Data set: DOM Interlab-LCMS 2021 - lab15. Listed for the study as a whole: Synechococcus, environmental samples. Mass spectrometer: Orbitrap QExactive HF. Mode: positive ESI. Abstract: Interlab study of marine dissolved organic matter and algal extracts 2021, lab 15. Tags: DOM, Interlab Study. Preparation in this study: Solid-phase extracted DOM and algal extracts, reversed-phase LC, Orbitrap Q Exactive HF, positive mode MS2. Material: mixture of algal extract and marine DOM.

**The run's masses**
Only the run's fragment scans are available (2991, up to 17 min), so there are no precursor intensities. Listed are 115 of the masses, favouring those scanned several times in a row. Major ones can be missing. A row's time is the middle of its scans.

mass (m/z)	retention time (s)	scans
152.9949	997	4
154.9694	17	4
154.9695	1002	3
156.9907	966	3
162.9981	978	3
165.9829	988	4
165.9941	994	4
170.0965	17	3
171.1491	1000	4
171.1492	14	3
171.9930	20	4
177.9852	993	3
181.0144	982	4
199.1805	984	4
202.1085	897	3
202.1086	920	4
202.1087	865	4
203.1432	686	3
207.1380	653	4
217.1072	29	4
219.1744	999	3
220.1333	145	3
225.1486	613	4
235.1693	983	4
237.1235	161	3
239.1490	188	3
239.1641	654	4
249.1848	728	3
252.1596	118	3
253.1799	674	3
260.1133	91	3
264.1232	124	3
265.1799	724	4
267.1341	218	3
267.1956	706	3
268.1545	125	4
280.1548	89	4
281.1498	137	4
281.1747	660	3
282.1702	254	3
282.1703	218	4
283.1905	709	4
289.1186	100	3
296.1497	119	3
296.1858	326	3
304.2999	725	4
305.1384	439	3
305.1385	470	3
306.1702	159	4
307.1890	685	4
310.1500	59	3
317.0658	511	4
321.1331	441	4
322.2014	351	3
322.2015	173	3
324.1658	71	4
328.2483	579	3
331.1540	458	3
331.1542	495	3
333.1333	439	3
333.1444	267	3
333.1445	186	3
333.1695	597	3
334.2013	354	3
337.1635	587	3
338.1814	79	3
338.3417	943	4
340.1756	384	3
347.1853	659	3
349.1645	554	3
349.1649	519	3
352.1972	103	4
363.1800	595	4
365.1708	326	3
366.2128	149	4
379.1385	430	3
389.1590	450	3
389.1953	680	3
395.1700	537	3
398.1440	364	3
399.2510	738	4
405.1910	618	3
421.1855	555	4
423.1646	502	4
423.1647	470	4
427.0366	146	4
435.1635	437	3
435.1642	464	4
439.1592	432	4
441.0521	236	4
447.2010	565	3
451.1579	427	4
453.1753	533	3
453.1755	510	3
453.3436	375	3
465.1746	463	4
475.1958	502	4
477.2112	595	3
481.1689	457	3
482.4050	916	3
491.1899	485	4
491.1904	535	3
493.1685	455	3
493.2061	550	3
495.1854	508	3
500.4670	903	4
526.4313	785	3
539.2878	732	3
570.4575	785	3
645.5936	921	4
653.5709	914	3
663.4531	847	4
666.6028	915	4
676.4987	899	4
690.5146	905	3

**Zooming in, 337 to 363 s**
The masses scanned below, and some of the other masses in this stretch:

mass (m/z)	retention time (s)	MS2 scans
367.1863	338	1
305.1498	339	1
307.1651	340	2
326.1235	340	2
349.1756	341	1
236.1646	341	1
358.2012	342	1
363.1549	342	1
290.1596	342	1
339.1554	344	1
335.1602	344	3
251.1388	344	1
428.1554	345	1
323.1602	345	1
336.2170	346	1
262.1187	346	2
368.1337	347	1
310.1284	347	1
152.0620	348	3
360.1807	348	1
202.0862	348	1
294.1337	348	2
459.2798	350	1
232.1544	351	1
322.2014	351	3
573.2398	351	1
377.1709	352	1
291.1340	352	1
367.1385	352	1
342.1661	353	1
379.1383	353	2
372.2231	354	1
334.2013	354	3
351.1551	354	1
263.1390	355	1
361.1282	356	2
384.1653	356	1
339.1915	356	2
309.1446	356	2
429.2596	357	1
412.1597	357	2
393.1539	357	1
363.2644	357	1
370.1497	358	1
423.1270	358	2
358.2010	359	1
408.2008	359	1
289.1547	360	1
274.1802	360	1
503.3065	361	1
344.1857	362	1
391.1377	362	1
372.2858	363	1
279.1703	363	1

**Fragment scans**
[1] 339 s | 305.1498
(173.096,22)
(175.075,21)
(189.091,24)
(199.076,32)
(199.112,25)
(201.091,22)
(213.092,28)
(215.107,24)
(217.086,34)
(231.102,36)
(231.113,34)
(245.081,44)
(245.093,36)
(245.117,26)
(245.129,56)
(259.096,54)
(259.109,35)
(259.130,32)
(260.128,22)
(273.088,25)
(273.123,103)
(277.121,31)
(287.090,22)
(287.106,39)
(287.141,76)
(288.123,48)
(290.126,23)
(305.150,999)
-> Likely formula C16H20N2O4 ([M+H]+, ion C16H21N2O4+).
Fragment ions:
- 173.096 C12H13O+ (loss of C4H8N2O3)
- 175.075 C11H11O2+ (loss of C5H10N2O2)
- 189.091 C12H13O2+ (loss of C4H8N2O2)
- 199.076 C13H11O2+ (loss of C3H10N2O2)
- 199.112 C14H15O+ (loss of C2H6N2O3)
- 201.091 C13H13O2+ (loss of C3H8N2O2)
- 213.092 C14H13O2+ (loss of C2H8N2O2)
- 215.107 C14H15O2+ (loss of C2H6N2O2)
- 217.086 C13H13O3+ (loss of C3H8N2O)
- 231.102 C14H15O3+ (loss of C2H6N2O)
- 231.113 C13H15N2O2+ (loss of C3H6O2)
- 245.093 C13H13N2O3+ (loss of C3H8O)
- 245.129 C14H17N2O2+ (loss of C2H4O2)
- 259.096 C15H15O4+ (loss of CH6N2)
- 259.109 C14H15N2O3+ (loss of C2H6O)
- 260.128 C15H18NO3+ (loss of CH3NO)
- 273.123 C15H17N2O3+ (loss of CH4O)
- 287.141 C16H19N2O3+ (loss of H2O)
- 305.150 C16H21N2O4+ precursor
Chance of each structure for C16H20N2O4 [M+H]+:
- Tomaymycin, CC=C1CC2C(OC)Nc3cc(O)c(OC)cc3C(=O)N2C1 (0.14)
- none of these (0.86)

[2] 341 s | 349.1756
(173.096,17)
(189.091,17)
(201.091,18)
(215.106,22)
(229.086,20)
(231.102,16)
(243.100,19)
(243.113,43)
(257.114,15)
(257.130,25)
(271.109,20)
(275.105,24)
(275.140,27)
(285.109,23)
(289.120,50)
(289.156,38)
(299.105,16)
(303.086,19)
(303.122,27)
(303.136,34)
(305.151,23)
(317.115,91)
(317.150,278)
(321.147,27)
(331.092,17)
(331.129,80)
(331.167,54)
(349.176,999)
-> Best ion formula, uncertain: C18H25N2O5+.
Fragment ions:
- 173.096 C12H13O+ (loss of C6H12N2O4)
- 189.091 C12H13O2+ (loss of C6H12N2O3)
- 201.091 C13H13O2+ (loss of C5H12N2O3)
- 215.106 C14H15O2+ (loss of C4H10N2O3)
- 229.086 C14H13O3+ (loss of C4H12N2O2)
- 231.102 C14H15O3+ (loss of C4H10N2O2)
- 243.113 C14H15N2O2+ (loss of C4H10O3)
- 257.114 C11H17N2O5+ (loss of C7H8)
- 257.130 C15H17N2O2+ (loss of C3H8O3)
- 271.109 C15H15N2O3+
- 275.105 C14H15N2O4+ (loss of C4H10O)
- 275.140 C15H19N2O3+ (loss of C3H6O2)
- 289.120 C15H17N2O4+ (loss of C3H8O)
- 289.156 C16H21N2O3+ (loss of C2H4O2)
- 303.136 C16H19N2O4+ (loss of C2H6O)
- 305.151 C16H21N2O4+ (loss of C2H4O)
- 317.150 C17H21N2O4+ (loss of CH4O)
- 321.147 C16H21N2O5+ (loss of C2H4)
- 331.167 C18H23N2O4+ (loss of H2O)
- 349.176 C18H25N2O5+ precursor

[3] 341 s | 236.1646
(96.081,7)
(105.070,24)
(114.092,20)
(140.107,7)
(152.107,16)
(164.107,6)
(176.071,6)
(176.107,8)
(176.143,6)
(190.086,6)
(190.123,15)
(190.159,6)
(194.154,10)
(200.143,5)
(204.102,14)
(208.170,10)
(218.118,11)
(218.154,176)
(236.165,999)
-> The ion is C14H22NO2+.
Fragment ions:
- 96.081 C6H10N+ (loss of C8H12O2)
- 105.070 C8H9+ (loss of C6H13NO2)
- 114.092 C6H12NO+ (loss of C8H10O)
- 152.107 C9H14NO+ (loss of C5H8O)
- 176.107 C11H14NO+ (loss of C3H8O)
- 190.123 C12H16NO+ (loss of C2H6O)
- 194.154 C12H20NO+ (loss of C2H2O)
- 208.170 C13H22NO+ (loss of CO)
- 218.154 C14H20NO+ (loss of H2O)
- 236.165 C14H22NO2+ precursor

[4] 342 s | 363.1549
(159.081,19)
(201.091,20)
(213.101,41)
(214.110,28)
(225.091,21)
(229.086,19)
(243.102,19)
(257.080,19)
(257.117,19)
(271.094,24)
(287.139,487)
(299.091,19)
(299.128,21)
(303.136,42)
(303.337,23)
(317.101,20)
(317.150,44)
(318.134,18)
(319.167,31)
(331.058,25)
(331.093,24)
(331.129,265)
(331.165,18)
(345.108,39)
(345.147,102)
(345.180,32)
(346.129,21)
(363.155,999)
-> The ion is C18H23N2O6+.
Fragment ions:
- 225.091 C15H13O2+ (loss of C3H10N2O4)
- 271.094 C11H15N2O6+ (loss of C7H8)
- 287.139 C16H19N2O3+ (loss of C2H4O3)
- 303.136 C16H19N2O4+ (loss of C2H4O2)
- 317.150 C17H21N2O4+ (loss of CH2O2)
- 319.167 C17H23N2O4+ (loss of CO2)
- 331.129 C17H19N2O5+ (loss of CH4O)
- 345.147 C18H21N2O5+ (loss of H2O)
- 346.129 C18H20NO6+ (loss of NH3)
- 363.155 C18H23N2O6+ precursor

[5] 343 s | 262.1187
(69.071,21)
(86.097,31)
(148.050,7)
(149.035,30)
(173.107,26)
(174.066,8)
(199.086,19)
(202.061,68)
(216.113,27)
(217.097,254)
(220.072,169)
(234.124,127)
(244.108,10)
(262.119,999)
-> C13H15N3O3, seen as [M+H]+. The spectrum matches Imazapyr, CC(C)C1(C)N=C(c2ncccc2C(=O)O)NC1=O (MSI level 2).
Fragment ions:
- 69.071 C5H9+ (loss of C8H7N3O3)
- 86.097 C5H12N+ (loss of C8H4N2O3)
- 148.050 C7H6N3O+ (loss of C6H10O2)
- 149.035 C7H5N2O2+ (loss of C6H11NO)
- 173.107 C11H13N2+ (loss of C2H3NO3)
- 174.066 C9H8N3O+ (loss of C4H8O2)
- 199.086 C12H11N2O+ (loss of CH5NO2)
- 202.061 C10H8N3O2+ (loss of C3H8O)
- 216.113 C12H14N3O+ (loss of CH2O2)
- 217.097 C12H13N2O2+ (loss of CH3NO)
- 220.072 C10H10N3O3+ (loss of C3H6)
- 234.124 C12H16N3O2+ (loss of CO)
- 244.108 C13H14N3O2+ (loss of H2O)
- 262.119 C13H16N3O3+ precursor

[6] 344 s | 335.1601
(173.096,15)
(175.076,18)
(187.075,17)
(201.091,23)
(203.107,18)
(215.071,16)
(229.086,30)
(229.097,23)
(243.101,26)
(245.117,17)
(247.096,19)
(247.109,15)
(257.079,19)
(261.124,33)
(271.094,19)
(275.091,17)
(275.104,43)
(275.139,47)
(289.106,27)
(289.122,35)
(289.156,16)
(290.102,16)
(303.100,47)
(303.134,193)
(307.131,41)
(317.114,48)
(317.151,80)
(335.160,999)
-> The ion is C17H23N2O5+.
Fragment ions:
- 173.096 C12H13O+ (loss of C5H10N2O4)
- 175.076 C11H11O2+ (loss of C6H12N2O3)
- 187.075 C12H11O2+ (loss of C5H12N2O3)
- 201.091 C13H13O2+ (loss of C4H10N2O3)
- 203.107 C13H15O2+ (loss of C4H8N2O3)
- 215.071 C13H11O3+ (loss of C4H12N2O2)
- 229.086 C14H13O3+ (loss of C3H10N2O2)
- 229.097 C13H13N2O2+ (loss of C4H10O3)
- 245.117 C15H17O3+ (loss of C2H6N2O2)
- 247.109 C13H15N2O3+ (loss of C4H8O2)
- 261.124 C14H17N2O3+ (loss of C3H6O2)
- 275.104 C14H15N2O4+ (loss of C3H8O)
- 275.139 C15H19N2O3+ (loss of C2H4O2)
- 289.156 C16H21N2O3+ (loss of CH2O2)
- 303.134 C16H19N2O4+ (loss of CH4O)
- 317.151 C17H21N2O4+ (loss of H2O)
- 335.160 C17H23N2O5+ precursor

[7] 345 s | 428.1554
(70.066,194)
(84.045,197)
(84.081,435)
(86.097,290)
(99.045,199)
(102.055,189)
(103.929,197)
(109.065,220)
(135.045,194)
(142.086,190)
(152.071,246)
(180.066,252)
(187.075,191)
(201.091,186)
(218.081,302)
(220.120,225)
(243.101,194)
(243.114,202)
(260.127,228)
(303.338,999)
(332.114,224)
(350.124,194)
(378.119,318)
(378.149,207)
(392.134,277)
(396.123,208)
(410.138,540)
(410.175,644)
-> By mass alone: 109.065 C7H9O+, 102.055 C4H8NO2+, 99.045 C5H7O2+, 86.097 C5H12N+, 84.081 C5H10N+, 84.045 C4H6NO+, 70.066 C4H8N+. Often a marker: 86.097 (leucine or isoleucine immonium), 84.081 (lysine or pipecolate immonium), 84.045 (glutamate or glutamine fragment); isomers are possible.

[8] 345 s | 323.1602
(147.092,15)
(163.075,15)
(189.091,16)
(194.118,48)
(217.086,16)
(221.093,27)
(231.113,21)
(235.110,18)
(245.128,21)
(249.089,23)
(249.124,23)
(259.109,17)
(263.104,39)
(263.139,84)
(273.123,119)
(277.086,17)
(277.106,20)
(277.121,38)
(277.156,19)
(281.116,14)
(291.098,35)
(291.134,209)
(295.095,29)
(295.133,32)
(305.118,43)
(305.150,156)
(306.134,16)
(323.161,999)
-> Best ion formula, uncertain: C16H23N2O5+.
Fragment ions:
- 147.092 C9H11N2+ (loss of C7H12O5)
- 163.075 C10H11O2+ (loss of C6H12N2O3)
- 189.091 C12H13O2+ (loss of C4H10N2O3)
- 194.118 C11H16NO2+ (loss of C5H7NO3)
- 217.086 C13H13O3+ (loss of C3H10N2O2)
- 221.093 C11H13N2O3+ (loss of C5H10O2)
- 231.113 C13H15N2O2+ (loss of C3H8O3)
- 245.128 C14H17N2O2+ (loss of C2H6O3)
- 249.124 C13H17N2O3+ (loss of C3H6O2)
- 259.109 C14H15N2O3+
- 263.104 C13H15N2O4+ (loss of C3H8O)
- 263.139 C14H19N2O3+ (loss of C2H4O2)
- 273.123 C15H17N2O3+
- 277.156 C15H21N2O3+ (loss of CH2O2)
- 291.134 C15H19N2O4+ (loss of CH4O)
- 305.150 C16H21N2O4+ (loss of H2O)
- 306.134 C16H20NO5+ (loss of NH3)
- 323.161 C16H23N2O5+ precursor

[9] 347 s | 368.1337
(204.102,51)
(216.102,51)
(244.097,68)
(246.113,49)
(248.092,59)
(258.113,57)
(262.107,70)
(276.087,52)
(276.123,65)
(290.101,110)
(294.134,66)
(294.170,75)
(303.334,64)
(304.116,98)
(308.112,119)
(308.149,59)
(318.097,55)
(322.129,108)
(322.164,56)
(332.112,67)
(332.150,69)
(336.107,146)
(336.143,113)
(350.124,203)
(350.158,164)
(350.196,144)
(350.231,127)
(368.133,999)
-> Best ion formula, uncertain: C17H22NO8+. This spectrum alone may not be enough to confirm it.

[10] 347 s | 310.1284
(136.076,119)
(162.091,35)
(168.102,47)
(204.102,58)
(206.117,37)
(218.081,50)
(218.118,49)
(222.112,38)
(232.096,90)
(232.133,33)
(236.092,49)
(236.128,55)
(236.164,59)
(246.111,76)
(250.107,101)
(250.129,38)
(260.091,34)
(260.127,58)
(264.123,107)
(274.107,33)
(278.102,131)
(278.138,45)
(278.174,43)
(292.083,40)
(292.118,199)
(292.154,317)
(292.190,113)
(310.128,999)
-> The ion is C15H20NO6+.

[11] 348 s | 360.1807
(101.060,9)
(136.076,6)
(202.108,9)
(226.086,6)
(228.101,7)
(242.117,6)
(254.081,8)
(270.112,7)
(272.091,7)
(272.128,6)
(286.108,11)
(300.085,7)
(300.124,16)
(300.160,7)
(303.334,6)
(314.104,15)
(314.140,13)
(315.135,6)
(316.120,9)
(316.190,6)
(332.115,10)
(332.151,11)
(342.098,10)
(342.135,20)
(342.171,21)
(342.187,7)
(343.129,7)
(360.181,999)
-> Best ion formula, uncertain: C20H26NO5+.

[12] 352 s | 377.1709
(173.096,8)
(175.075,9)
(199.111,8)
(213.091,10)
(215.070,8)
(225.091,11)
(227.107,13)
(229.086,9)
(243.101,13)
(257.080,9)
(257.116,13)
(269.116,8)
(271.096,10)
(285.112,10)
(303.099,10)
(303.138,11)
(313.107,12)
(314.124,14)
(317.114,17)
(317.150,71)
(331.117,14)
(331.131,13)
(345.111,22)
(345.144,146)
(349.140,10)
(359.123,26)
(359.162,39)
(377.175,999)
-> Mass differences fit H2O to 359.162, C2H4O2 to 317.150. Ranked ion formulas (unconfirmed): C19H25N2O6+, score 0.77. The first would be C19H24N2O6 as [M+H]+. Under C19H25N2O6+: fragment formulas: 359.162 C19H23N2O5+, 349.140 C17H21N2O6+, 345.144 C18H21N2O5+, 331.131 C17H19N2O5+, 317.150 C17H21N2O4+, 317.114 C16H17N2O5+, 313.107 C18H17O5+, 303.099 C15H15N2O5+, 229.086 C14H13O3+, 227.107 C15H15O2+, 215.070 C13H11O3+, 213.091 C14H13O2+, 175.075 C11H11O2+, 173.096 C12H13O+.

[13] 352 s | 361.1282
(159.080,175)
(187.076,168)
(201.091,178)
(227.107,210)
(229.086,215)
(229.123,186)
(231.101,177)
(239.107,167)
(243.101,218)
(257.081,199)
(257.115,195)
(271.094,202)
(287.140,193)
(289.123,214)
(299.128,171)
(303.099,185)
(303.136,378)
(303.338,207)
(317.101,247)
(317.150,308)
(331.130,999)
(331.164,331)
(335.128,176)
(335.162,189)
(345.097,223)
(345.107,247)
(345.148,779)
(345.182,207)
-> The ion is C19H21O7+. Much of the strong signal is not assigned to this ion.

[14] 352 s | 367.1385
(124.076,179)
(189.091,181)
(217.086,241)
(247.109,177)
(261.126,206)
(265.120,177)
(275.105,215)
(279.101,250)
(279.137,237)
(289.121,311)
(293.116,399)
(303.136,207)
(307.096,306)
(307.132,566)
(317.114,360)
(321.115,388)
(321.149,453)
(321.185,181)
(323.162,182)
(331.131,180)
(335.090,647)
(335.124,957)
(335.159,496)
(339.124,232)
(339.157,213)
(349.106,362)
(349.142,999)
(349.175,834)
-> Best ion formula, uncertain: C18H23O8+. This spectrum alone may not be enough to confirm it.

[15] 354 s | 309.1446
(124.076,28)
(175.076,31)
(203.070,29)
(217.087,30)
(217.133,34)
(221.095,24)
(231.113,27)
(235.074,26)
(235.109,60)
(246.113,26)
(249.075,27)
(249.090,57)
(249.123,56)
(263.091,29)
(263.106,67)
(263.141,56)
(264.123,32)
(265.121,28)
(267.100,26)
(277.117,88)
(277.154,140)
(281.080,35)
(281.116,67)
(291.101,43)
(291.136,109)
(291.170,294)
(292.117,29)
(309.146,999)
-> The ion is C15H21N2O5+. A better scan would help confirm this.

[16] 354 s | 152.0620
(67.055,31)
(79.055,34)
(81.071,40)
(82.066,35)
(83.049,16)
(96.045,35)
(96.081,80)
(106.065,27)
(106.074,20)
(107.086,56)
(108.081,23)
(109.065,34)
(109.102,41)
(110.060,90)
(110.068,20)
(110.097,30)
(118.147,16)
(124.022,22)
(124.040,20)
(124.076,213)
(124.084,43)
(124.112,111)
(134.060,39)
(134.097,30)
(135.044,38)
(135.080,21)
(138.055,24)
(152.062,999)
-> Unknown.

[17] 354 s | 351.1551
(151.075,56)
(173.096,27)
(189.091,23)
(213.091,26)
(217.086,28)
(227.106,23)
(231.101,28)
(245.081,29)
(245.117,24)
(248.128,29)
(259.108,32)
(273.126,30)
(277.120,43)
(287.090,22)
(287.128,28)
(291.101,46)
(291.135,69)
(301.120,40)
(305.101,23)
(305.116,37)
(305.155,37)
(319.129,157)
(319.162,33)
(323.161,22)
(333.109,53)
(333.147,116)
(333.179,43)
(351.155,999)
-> The ion is C17H23N2O6+.

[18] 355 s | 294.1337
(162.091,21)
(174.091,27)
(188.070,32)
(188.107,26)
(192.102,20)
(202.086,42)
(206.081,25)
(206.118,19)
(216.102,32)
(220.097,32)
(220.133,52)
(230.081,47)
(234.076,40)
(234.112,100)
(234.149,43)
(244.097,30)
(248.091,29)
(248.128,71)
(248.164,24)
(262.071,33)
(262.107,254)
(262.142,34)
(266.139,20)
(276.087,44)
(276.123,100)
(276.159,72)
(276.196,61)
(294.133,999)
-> The ion is C15H20NO5+.

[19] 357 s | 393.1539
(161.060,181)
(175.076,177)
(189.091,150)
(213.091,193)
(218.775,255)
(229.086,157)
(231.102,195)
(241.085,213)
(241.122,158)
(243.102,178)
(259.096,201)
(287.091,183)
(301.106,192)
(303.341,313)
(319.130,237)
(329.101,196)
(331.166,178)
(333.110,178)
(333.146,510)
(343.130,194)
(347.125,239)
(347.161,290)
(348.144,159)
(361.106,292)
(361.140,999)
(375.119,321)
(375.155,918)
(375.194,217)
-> Mass differences fit C6H10O5 to 231.102, C6H12O6 to 213.091.

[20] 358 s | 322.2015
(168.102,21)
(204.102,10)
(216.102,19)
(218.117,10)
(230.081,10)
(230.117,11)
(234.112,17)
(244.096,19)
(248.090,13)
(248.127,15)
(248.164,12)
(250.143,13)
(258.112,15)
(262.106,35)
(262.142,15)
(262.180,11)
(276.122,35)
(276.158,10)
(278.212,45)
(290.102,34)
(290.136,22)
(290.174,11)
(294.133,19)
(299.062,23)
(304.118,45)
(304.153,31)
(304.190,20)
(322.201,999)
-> Best ion formula, uncertain: C18H28NO4+. A better scan would help confirm this.

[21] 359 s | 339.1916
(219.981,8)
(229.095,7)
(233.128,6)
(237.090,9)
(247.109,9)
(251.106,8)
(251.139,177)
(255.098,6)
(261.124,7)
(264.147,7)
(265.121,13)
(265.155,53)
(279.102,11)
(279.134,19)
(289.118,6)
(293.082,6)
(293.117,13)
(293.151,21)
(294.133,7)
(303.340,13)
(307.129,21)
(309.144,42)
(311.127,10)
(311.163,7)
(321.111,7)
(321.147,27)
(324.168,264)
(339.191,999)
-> Best ion formula, uncertain: C17H27N2O5+.
Fragment ions:
- 251.139 C13H19N2O3+ (loss of C4H8O2)
- 265.155 C14H21N2O3+ (loss of C3H6O2)
- 279.134 C14H19N2O4+ (loss of C3H8O)
- 293.151 C15H21N2O4+ (loss of C2H6O)
- 309.144 C15H21N2O5+ (loss of C2H6)
- 324.168 C16H24N2O5+•
- 339.191 C17H27N2O5+ precursor

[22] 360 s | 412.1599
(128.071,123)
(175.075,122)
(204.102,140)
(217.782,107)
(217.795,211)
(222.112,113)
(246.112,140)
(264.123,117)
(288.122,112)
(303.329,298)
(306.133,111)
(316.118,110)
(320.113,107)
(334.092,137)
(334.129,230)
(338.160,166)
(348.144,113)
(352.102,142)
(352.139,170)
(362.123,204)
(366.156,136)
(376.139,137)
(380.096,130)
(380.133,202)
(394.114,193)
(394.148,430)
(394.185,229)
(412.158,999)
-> Mass differences fit 2 H2O to 376.139, CH2O2 to 366.156, CH2O2 + H2O to 348.144, C2H2O3 to 338.160. By mass alone: 128.071 C6H10NO2+.

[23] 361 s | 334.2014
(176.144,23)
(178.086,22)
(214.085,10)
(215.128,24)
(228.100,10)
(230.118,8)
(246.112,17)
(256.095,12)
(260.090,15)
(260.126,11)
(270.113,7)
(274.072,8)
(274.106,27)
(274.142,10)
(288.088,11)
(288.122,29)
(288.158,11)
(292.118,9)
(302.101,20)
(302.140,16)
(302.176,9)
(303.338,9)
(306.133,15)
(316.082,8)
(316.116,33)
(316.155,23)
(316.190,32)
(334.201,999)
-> The ion is C19H28NO4+. A better scan would help confirm this.

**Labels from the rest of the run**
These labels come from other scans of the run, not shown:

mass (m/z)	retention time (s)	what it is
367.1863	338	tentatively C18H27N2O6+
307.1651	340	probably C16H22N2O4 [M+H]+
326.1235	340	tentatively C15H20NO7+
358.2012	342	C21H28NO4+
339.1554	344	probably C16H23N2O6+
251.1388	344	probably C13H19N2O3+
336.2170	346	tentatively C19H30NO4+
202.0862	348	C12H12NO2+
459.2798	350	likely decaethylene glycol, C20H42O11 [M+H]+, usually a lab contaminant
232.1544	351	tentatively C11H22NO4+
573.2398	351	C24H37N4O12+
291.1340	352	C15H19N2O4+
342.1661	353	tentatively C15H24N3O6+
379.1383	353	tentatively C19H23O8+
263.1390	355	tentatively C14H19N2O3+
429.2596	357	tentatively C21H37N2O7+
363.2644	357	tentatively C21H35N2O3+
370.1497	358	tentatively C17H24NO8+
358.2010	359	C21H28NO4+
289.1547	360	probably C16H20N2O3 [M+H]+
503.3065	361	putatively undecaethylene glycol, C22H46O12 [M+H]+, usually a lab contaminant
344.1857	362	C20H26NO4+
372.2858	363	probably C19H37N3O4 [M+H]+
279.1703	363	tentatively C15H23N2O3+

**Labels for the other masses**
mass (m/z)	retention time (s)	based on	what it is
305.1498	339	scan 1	probably C16H20N2O4 [M+H]+
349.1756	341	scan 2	tentatively C18H25N2O5+
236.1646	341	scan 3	C14H22NO2+
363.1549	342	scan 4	C18H23N2O6+
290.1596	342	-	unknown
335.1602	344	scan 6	C17H23N2O5+
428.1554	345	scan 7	unknown
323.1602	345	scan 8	tentatively C16H23N2O5+
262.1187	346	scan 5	putatively Imazapyr, C13H15N3O3 [M+H]+
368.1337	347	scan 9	tentatively C17H22NO8+
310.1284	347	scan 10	probably C15H20NO6+
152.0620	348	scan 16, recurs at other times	unknown (perhaps background, or a peak's tail)
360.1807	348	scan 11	tentatively C20H26NO5+
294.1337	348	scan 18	probably C15H20NO5+
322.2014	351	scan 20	tentatively C18H28NO4+
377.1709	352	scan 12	unknown
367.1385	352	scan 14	tentatively C18H23O8+
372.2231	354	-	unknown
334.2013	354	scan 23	probably C19H28NO4+
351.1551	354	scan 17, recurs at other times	probably C17H23N2O6+ (perhaps background, or a peak's tail)
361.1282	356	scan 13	probably C19H21O7+ (the spectrum may be mixed)
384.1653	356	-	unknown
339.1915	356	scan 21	tentatively C17H27N2O5+
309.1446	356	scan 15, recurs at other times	probably C15H21N2O5+ (perhaps background, or a peak's tail)
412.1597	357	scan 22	unknown
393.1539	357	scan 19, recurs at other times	unknown (perhaps background, or a peak's tail)
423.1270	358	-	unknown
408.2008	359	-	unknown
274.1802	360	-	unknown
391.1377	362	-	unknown